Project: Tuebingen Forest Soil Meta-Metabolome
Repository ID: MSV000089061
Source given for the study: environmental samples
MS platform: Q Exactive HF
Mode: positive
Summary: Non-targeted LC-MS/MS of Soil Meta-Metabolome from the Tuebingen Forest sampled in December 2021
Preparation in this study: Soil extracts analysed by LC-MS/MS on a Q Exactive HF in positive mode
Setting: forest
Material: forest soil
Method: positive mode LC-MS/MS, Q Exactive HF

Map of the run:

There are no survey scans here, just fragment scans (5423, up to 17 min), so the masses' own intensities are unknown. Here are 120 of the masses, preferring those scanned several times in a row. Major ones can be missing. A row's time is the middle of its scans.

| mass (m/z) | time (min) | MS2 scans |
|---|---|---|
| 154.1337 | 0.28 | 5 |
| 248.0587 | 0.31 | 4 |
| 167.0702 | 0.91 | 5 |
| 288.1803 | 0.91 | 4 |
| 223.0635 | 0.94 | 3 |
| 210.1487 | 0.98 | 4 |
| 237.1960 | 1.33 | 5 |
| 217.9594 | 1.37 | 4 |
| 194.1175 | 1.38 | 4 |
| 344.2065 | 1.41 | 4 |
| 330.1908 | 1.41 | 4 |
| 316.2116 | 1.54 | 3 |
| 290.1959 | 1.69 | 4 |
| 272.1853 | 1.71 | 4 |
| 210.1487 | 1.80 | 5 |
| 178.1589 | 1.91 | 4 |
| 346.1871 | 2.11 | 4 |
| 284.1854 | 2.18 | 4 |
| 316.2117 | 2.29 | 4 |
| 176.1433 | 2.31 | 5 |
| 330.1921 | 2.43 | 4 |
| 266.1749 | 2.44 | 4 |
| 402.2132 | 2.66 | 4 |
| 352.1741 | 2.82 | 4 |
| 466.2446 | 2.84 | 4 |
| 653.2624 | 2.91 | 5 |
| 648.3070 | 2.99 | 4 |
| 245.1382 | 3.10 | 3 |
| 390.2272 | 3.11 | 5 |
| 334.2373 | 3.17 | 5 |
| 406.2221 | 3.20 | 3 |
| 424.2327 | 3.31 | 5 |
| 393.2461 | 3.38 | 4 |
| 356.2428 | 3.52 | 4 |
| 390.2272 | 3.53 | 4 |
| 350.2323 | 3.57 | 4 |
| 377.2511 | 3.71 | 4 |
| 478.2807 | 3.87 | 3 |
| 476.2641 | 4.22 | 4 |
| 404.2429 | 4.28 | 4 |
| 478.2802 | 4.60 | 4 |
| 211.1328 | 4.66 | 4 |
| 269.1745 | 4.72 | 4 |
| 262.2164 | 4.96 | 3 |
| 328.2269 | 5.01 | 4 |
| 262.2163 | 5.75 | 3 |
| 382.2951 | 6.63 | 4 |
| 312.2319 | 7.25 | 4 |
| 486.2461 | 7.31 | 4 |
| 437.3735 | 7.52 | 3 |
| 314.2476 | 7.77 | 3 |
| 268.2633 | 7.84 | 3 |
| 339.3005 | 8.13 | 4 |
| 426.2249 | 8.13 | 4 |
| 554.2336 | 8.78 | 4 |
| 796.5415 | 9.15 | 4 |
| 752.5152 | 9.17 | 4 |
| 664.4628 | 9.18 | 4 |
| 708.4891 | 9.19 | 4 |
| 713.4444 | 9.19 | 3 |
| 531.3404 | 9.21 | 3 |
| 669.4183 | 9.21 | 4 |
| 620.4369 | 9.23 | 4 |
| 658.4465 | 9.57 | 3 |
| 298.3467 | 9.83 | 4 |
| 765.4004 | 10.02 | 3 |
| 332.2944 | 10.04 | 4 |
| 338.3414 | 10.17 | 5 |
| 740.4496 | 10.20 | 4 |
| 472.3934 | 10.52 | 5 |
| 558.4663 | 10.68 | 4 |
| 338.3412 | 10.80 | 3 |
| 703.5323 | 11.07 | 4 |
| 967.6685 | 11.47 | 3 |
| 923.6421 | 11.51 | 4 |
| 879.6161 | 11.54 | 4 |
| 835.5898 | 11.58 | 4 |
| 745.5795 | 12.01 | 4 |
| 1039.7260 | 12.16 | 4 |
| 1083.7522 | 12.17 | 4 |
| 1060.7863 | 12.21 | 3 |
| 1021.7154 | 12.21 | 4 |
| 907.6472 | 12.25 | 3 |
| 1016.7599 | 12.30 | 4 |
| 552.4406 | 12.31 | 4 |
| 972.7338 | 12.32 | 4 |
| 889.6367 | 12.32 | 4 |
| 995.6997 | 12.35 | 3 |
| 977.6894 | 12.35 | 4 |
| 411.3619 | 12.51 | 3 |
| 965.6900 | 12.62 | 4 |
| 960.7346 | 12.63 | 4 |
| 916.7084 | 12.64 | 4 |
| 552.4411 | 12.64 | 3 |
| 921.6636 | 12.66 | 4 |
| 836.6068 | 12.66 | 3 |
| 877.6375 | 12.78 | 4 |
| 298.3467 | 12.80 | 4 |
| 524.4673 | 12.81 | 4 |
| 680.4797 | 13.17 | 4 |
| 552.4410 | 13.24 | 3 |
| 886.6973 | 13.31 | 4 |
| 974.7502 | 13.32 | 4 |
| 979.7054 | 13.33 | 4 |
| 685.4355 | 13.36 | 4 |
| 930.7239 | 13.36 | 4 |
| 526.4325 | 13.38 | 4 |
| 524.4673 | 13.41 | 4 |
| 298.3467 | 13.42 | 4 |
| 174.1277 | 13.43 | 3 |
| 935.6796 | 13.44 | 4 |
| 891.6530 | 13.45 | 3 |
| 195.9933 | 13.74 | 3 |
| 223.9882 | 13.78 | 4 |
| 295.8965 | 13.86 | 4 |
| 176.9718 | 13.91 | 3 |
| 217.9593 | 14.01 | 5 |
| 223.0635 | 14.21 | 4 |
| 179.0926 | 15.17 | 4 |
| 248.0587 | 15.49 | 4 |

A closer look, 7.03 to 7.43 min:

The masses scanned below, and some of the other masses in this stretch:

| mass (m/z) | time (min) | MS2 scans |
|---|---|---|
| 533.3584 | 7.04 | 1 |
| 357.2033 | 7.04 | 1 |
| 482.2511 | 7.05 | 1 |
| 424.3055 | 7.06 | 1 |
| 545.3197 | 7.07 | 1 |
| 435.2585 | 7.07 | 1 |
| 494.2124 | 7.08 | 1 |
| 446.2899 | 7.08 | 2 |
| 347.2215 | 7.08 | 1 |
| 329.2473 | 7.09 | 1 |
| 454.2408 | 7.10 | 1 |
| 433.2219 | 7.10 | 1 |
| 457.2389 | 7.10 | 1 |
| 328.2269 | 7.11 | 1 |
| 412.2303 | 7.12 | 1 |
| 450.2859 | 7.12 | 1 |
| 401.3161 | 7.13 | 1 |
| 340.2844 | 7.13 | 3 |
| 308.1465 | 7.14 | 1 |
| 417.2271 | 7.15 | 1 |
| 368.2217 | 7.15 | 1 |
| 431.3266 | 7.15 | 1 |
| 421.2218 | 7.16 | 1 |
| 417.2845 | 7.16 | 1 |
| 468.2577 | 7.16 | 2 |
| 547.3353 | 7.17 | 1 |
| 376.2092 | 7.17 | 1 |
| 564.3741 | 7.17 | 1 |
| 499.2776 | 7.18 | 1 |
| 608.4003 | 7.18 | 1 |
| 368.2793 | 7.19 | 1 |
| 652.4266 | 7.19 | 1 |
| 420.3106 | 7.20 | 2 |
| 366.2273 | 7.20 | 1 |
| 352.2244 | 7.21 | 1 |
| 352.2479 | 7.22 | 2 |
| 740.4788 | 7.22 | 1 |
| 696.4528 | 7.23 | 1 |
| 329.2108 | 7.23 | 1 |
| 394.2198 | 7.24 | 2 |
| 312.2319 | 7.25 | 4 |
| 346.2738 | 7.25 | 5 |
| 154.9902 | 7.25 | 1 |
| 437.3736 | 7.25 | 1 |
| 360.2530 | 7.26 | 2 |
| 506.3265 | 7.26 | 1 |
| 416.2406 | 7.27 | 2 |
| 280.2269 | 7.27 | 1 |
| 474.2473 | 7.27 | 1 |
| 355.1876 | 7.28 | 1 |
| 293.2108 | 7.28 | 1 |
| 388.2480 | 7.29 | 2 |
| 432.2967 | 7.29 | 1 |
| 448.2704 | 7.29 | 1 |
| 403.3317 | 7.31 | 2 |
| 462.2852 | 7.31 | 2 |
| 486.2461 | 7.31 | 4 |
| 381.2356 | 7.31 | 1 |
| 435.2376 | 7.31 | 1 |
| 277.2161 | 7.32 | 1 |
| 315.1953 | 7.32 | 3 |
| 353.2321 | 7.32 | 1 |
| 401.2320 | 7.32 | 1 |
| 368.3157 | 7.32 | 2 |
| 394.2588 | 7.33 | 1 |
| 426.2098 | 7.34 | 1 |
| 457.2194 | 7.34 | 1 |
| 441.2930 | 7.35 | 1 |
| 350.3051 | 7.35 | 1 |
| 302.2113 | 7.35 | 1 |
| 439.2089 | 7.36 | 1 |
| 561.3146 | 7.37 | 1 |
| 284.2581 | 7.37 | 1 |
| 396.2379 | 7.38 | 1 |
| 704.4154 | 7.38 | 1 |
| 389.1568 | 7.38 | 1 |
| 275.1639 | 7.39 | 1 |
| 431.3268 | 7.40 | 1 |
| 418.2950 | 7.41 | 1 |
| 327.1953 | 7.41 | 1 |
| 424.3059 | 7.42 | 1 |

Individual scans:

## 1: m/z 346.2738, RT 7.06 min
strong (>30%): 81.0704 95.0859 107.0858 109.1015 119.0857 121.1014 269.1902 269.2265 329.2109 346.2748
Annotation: Composition C22H36NO2+; not identified further.
Peak assignments: 81.0704: C6H9+; 95.0859: C7H11+; 107.0858: C8H11+; 109.1015: C8H13+; 119.0857: C9H11+; 269.1902: C19H25O+; 269.2265: C20H29+ loss of C2H7NO2; 346.2748: C22H36NO2+ (precursor)

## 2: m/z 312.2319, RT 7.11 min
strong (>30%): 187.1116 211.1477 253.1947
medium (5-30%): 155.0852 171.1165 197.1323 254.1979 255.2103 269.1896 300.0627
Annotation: Composition C21H30NO+; not identified further.
Peak assignments: 155.0852: C12H11+; 187.1116: C13H15O+; 197.1323: C15H17+; 211.1477: C16H19+; 253.1947: C19H25+ loss of C2H5NO; 255.2103: C19H27+ loss of C2H3NO; 269.1896: C19H25O+ loss of C2H5N

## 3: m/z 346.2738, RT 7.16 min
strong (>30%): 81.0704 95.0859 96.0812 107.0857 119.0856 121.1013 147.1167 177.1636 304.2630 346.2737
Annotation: Ion C22H36NO2+, likely [M+H]+ of C22H35NO2; structure open.
Peak assignments: 81.0704: C6H9+; 95.0859: C7H11+; 96.0812: C6H10N+; 107.0857: C8H11+; 119.0856: C9H11+; 177.1636: C13H21+; 304.2630: C20H34NO+ loss of C2H2O; 346.2737: C22H36NO2+ (precursor)

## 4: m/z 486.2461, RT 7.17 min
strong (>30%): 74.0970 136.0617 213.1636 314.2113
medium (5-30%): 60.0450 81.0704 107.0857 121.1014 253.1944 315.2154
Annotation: Fragments with one fitting formula: 107.0857 C8H11+, 81.0704 C6H9+, 74.0970 C4H12N+.

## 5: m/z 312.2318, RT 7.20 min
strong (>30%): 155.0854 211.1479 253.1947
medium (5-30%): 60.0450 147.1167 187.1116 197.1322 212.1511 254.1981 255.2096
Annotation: Composition C21H30NO+; not identified further.
Peak assignments: 60.0450: C2H6NO+; 155.0854: C12H11+; 187.1116: C13H15O+; 197.1322: C15H17+; 211.1479: C16H19+; 253.1947: C19H25+ loss of C2H5NO

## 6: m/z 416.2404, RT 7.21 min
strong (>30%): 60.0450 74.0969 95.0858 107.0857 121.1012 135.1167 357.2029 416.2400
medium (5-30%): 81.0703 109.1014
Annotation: Ion formula probably C22H35NNaO5+. This ion alone may not settle the call.
Peak assignments: 60.0450: C2H6NO+; 74.0969: C4H12N+; 81.0703: C6H9+; 95.0858: C7H11+; 107.0857: C8H11+; 109.1014: C8H13+; 416.2400: C22H35NNaO5+ (precursor)

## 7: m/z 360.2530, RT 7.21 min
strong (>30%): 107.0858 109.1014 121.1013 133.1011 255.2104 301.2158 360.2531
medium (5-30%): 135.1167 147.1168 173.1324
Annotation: Ion C22H34NO3+, likely [M+H]+ of C22H33NO3; structure open. Likely class: Prenol lipids.
Peak assignments: 107.0858: C8H11+; 109.1014: C8H13+; 255.2104: C19H27+; 301.2158: C20H29O2+ loss of C2H5NO; 360.2531: C22H34NO3+ (precursor)

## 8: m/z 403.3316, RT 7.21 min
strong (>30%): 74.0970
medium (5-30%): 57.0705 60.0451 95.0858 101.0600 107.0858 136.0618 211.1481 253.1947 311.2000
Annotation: Ranked ion formulas (unconfirmed): C25H43N2O2+, score 0.53. Top candidate: [M+H]+ of C25H42N2O2. Under C25H43N2O2+: assigned product ions: 211.1481 C16H19+, 107.0858 C8H11+, 101.0600 C5H9O2+, 95.0858 C7H11+, 74.0970 C4H12N+, 60.0451 C2H6NO+, 57.0705 C4H9+.

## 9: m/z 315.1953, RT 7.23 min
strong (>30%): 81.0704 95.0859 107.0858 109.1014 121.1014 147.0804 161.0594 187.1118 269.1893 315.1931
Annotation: Neutral losses: CH2O2 to 269.1893. Fragments with one fitting formula: 109.1014 C8H13+, 107.0858 C8H11+, 95.0859 C7H11+, 81.0704 C6H9+.

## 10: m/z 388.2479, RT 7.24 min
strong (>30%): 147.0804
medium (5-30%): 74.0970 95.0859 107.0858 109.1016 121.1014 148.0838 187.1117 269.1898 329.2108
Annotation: Composition C23H34NO4+; not identified further.
Peak assignments: 95.0859: C7H11+; 107.0858: C8H11+; 109.1016: C8H13+; 147.0804: C10H11O+; 187.1117: C13H15O+; 269.1898: C19H25O+; 329.2108: C21H29O3+ loss of C2H5NO

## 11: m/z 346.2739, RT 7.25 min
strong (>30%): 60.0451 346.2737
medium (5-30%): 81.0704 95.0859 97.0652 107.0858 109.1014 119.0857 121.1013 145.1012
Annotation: Composition C22H36NO2+; not identified further. Likely class: Prenol lipids.
Peak assignments: 60.0451: C2H6NO+; 81.0704: C6H9+; 95.0859: C7H11+; 97.0652: C6H9O+; 107.0858: C8H11+; 109.1014: C8H13+; 119.0857: C9H11+; 346.2737: C22H36NO2+ (precursor)

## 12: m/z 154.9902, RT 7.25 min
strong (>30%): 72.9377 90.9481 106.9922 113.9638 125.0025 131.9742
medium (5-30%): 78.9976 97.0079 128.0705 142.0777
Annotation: Likely iron adduct ion: FeC4H7N2O+.

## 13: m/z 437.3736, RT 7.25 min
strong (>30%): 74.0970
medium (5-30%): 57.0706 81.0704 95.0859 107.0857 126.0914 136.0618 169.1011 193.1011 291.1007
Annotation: Ion formula probably C26H49N2O3+. This ion alone may not settle the call.
Peak assignments: 57.0706: C4H9+; 74.0970: C4H12N+; 81.0704: C6H9+; 95.0859: C7H11+; 107.0857: C8H11+; 126.0914: C7H12NO+; 169.1011: C13H13+; 193.1011: C15H13+

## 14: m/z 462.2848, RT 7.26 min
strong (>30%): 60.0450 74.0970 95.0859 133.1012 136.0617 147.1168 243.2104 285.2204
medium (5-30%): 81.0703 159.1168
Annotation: Ion formula probably C26H40NO6+.
Peak assignments: 60.0450: C2H6NO+; 74.0970: C4H12N+; 81.0703: C6H9+; 95.0859: C7H11+; 243.2104: C18H27+

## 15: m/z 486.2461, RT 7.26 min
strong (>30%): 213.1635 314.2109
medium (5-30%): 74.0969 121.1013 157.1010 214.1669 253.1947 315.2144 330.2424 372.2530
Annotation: Fragments with one fitting formula: 74.0969 C4H12N+.

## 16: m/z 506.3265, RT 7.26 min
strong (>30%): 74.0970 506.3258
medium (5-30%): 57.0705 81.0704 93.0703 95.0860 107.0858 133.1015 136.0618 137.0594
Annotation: Ranked ion formulas (unconfirmed): C32H44NO4+, score 0.65. Under C32H44NO4+: assigned product ions: 137.0594 C8H9O2+, 107.0858 C8H11+, 95.0860 C7H11+, 93.0703 C7H9+, 81.0704 C6H9+, 74.0970 C4H12N+, 57.0705 C4H9+.

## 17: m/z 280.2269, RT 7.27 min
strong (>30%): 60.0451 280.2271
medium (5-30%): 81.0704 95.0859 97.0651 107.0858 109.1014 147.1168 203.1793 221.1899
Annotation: Composition C17H30NO2+; not identified further.
Peak assignments: 60.0451: C2H6NO+; 81.0704: C6H9+; 95.0859: C7H11+; 97.0651: C6H9O+; 107.0858: C8H11+; 109.1014: C8H13+; 203.1793: C15H23+ loss of C2H7NO2; 221.1899: C15H25O+ loss of C2H5NO; 280.2271: C17H30NO2+ (precursor)

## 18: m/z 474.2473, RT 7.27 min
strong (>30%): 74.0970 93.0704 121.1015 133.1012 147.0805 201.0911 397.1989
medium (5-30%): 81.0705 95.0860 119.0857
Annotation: Fragments with one fitting formula: 119.0857 C9H11+, 95.0860 C7H11+, 93.0704 C7H9+, 81.0705 C6H9+.

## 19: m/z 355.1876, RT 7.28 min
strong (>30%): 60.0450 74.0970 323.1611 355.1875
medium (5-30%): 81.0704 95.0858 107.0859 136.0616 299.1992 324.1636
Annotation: Ion formula probably C20H28NaO4+.
Peak assignments: 81.0704: C6H9+; 95.0858: C7H11+; 107.0859: C8H11+; 299.1992: C18H28NaO2+ loss of C2O2; 355.1875: C20H28NaO4+ (precursor)

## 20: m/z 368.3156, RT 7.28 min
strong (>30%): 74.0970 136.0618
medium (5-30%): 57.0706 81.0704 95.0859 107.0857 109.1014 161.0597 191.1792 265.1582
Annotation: Composition C22H42NO3+; not identified further.
Peak assignments: 57.0706: C4H9+; 81.0704: C6H9+; 95.0859: C7H11+; 107.0857: C8H11+; 109.1014: C8H13+; 191.1792: C14H23+

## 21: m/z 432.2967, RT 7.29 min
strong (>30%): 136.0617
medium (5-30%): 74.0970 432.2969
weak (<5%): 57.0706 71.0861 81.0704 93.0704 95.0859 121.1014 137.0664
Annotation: Ion C23H38N5O3+, likely [M+H]+ of C23H37N5O3; structure open.
Peak assignments: 57.0706: C4H9+; 74.0970: C4H12N+; 432.2969: C23H38N5O3+ (precursor)
Candidates for C23H37N5O3 [M+H]+, with the chance of each: 0.15 O=C(O)CCCCCCCCCCCCCCCCC(=O)Nc1ncnc2nc[nH]c12 (in silico); 0.85 not listed

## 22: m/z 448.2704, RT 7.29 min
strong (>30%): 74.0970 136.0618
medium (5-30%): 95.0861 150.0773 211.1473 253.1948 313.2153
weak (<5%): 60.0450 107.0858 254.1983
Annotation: Fragments with one fitting formula: 150.0773 C6H8N5+, 95.0861 C7H11+.

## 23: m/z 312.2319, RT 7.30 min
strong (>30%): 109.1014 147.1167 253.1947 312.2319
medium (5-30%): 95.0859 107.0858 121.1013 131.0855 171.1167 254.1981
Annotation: Composition C21H30NO+; not identified further.
Peak assignments: 95.0859: C7H11+; 107.0858: C8H11+; 109.1014: C8H13+; 253.1947: C19H25+ loss of C2H5NO; 312.2319: C21H30NO+ (precursor)

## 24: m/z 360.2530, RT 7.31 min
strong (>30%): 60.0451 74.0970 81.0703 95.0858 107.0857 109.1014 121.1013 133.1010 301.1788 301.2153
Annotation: Ion C22H34NO3+, likely [M+H]+ of C22H33NO3; structure open. Likely class: Prenol lipids.
Peak assignments: 60.0451: C2H6NO+; 74.0970: C4H12N+; 81.0703: C6H9+; 95.0858: C7H11+; 107.0857: C8H11+; 109.1014: C8H13+

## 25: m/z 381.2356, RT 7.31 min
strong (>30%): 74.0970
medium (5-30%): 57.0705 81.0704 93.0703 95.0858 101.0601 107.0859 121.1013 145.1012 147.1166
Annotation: Ranked ion formulas (unconfirmed): C24H33N2S+, score 0.26. Fragments with one fitting formula: 107.0859 C8H11+, 101.0601 C5H9O2+, 95.0858 C7H11+, 93.0703 C7H9+, 81.0704 C6H9+, 74.0970 C4H12N+.

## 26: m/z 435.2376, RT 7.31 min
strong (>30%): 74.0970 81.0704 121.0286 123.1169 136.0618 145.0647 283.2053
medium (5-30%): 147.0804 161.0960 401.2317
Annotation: Ion C24H35O7+, likely [M+H]+ of C24H34O7; structure open. This ion alone may not settle the call.
Peak assignments: 81.0704: C6H9+; 121.0286: C7H5O2+; 145.0647: C10H9O+; 147.0804: C10H11O+; 161.0960: C11H13O+; 283.2053: C20H27O+

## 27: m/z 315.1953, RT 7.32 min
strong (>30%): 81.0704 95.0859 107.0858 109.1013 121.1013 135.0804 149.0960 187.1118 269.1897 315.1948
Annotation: Composition C20H27O3+; not identified further.
Peak assignments: 81.0704: C6H9+; 95.0859: C7H11+; 107.0858: C8H11+; 109.1013: C8H13+; 135.0804: C9H11O+; 149.0960: C10H13O+; 187.1118: C13H15O+; 269.1897: C19H25O+ loss of CH2O2; 315.1948: C20H27O3+ (precursor)

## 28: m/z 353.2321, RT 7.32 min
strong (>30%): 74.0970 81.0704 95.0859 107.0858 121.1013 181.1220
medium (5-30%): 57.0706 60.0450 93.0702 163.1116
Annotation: Ion C20H33O5+, likely [M+H]+ of C20H32O5; structure open.
Peak assignments: 57.0706: C4H9+; 81.0704: C6H9+; 93.0702: C7H9+; 95.0859: C7H11+; 107.0858: C8H11+; 163.1116: C11H15O+; 181.1220: C11H17O2+

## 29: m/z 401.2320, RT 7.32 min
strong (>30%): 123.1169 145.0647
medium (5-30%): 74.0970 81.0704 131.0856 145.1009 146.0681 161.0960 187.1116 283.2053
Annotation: Composition C24H33O5+; not identified further.
Peak assignments: 81.0704: C6H9+; 145.0647: C10H9O+; 161.0960: C11H13O+; 187.1116: C13H15O+; 283.2053: C20H27O+

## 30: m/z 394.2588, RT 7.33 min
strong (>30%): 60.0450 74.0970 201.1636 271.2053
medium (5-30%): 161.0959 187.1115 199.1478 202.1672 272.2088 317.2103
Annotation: Composition C22H36NO5+; not identified further.
Peak assignments: 161.0959: C11H13O+; 187.1115: C13H15O+; 199.1478: C15H19+; 201.1636: C15H21+; 271.2053: C19H27O+

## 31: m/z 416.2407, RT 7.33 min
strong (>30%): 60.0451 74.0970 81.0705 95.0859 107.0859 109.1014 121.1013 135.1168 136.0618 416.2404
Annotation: Composition C22H35NNaO5+; not identified further. This ion alone may not settle the call.
Peak assignments: 60.0451: C2H6NO+; 74.0970: C4H12N+; 81.0705: C6H9+; 95.0859: C7H11+; 107.0859: C8H11+; 109.1014: C8H13+; 416.2404: C22H35NNaO5+ (precursor)

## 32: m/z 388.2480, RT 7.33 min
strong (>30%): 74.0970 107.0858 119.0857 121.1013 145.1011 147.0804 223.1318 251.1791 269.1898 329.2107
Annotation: Ion formula probably C23H34NO4+.
Peak assignments: 74.0970: C4H12N+; 107.0858: C8H11+; 119.0857: C9H11+; 147.0804: C10H11O+; 251.1791: C19H23+; 269.1898: C19H25O+; 329.2107: C21H29O3+ loss of C2H5NO

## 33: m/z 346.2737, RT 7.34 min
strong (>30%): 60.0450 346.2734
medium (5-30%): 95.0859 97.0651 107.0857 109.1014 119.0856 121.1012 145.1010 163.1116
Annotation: Composition C22H36NO2+; not identified further. Likely class: Prenol lipids.
Peak assignments: 60.0450: C2H6NO+; 95.0859: C7H11+; 97.0651: C6H9O+; 107.0857: C8H11+; 109.1014: C8H13+; 119.0856: C9H11+; 163.1116: C11H15O+; 346.2734: C22H36NO2+ (precursor)

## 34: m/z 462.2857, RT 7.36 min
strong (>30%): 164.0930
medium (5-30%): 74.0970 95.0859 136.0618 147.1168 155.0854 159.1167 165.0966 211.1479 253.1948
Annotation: Ion formula probably C26H40NO6+. This scan alone may not settle the call.

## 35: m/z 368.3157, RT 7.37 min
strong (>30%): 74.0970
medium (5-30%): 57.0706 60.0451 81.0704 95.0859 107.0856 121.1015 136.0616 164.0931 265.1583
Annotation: Composition C22H42NO3+; not identified further.
Peak assignments: 57.0706: C4H9+; 60.0451: C2H6NO+; 74.0970: C4H12N+; 81.0704: C6H9+; 95.0859: C7H11+; 107.0856: C8H11+

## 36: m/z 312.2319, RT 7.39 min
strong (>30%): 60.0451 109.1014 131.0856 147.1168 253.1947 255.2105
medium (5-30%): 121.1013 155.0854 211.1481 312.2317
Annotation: Composition C21H30NO+; not identified further.
Peak assignments: 60.0451: C2H6NO+; 109.1014: C8H13+; 155.0854: C12H11+; 211.1481: C16H19+; 253.1947: C19H25+ loss of C2H5NO; 255.2105: C19H27+ loss of C2H3NO; 312.2317: C21H30NO+ (precursor)

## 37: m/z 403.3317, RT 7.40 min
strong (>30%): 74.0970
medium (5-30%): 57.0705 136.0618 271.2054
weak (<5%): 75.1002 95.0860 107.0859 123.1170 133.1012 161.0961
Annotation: Ranked ion formulas (unconfirmed): C25H43N2O2+, score 0.54. Top candidate: [M+H]+ of C25H42N2O2. Under C25H43N2O2+: fragments: 271.2054 C19H27O+, 74.0970 C4H12N+, 57.0705 C4H9+.

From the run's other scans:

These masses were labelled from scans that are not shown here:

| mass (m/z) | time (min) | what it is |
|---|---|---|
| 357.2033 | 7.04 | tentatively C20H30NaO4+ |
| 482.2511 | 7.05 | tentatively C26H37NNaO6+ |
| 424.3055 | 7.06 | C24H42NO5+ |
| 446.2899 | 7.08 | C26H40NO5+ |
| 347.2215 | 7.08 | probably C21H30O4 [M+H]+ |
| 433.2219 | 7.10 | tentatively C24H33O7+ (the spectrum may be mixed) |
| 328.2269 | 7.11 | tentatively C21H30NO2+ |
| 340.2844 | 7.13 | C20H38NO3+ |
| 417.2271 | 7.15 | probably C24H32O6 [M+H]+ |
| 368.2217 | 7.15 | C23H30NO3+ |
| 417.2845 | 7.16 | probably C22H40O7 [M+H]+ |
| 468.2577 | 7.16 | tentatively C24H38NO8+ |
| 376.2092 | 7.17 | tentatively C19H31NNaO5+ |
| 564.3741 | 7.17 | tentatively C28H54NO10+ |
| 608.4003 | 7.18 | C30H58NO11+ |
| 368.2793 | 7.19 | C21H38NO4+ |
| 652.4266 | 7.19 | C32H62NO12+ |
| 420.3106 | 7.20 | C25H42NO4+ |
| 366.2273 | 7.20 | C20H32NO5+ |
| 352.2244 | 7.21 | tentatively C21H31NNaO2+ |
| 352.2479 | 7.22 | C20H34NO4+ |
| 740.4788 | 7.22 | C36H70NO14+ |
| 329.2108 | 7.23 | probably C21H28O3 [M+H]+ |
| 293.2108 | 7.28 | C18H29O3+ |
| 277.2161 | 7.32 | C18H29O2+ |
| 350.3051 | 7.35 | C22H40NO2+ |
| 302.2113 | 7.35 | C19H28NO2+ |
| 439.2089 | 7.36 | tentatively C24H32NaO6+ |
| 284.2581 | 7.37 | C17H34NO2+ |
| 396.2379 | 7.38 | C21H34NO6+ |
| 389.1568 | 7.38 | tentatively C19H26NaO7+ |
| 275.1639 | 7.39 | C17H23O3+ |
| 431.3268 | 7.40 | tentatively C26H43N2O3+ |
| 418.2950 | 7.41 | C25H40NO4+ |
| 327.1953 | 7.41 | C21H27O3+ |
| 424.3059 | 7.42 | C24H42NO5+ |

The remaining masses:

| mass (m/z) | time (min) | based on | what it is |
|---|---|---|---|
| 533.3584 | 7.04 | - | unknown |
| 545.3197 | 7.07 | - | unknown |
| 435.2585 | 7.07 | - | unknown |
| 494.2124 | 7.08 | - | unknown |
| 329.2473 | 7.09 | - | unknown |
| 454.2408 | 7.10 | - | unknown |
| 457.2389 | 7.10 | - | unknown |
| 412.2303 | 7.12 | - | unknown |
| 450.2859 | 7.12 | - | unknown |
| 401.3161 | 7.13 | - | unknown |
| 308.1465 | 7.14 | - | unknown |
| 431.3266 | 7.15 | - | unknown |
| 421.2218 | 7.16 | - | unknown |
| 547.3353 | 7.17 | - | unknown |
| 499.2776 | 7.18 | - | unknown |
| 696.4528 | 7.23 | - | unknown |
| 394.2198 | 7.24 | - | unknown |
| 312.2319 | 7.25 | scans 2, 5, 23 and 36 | C21H30NO+ |
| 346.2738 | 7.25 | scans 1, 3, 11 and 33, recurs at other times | probably C22H35NO2 [M+H]+ (perhaps background, or a peak's tail) |
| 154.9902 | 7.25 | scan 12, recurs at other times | probably an iron adduct ion (perhaps background, or a peak's tail) |
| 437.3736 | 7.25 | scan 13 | tentatively C26H49N2O3+ |
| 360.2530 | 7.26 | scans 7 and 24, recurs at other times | probably C22H33NO3 [M+H]+ (perhaps background, or a peak's tail) |
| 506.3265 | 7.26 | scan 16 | unknown |
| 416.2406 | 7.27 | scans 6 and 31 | tentatively C22H35NNaO5+ |
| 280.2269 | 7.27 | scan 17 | C17H30NO2+ |
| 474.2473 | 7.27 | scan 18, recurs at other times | unknown (perhaps background, or a peak's tail) |
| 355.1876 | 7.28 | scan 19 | tentatively C20H28NaO4+ |
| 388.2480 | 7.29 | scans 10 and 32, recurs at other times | C23H34NO4+ (perhaps background, or a peak's tail) |
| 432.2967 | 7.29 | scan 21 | probably C23H37N5O3 [M+H]+ |
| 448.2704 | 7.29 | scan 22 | unknown |
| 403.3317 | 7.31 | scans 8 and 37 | unknown |
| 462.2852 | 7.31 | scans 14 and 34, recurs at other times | tentatively C26H40NO6+ (perhaps background, or a peak's tail) |
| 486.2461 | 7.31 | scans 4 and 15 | unknown |
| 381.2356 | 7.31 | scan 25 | unknown |
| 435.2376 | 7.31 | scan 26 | probably C24H34O7 [M+H]+ |
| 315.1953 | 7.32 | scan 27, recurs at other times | C20H27O3+ (perhaps background, or a peak's tail) |
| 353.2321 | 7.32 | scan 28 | probably C20H32O5 [M+H]+ |
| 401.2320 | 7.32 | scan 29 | C24H33O5+ |
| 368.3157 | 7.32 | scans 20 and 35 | C22H42NO3+ |
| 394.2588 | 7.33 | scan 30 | C22H36NO5+ |
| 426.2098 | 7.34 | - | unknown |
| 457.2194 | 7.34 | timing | probably [M+Na]+ of the molecule that gives 435.2376 (C24H34O7) |
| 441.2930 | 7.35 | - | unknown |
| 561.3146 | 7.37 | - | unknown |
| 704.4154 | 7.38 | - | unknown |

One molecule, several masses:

- At 7.31 min, 2 masses probably come from one molecule, C24H34O7: 435.2376 [M+H]+ and 457.2194 [M+Na]+.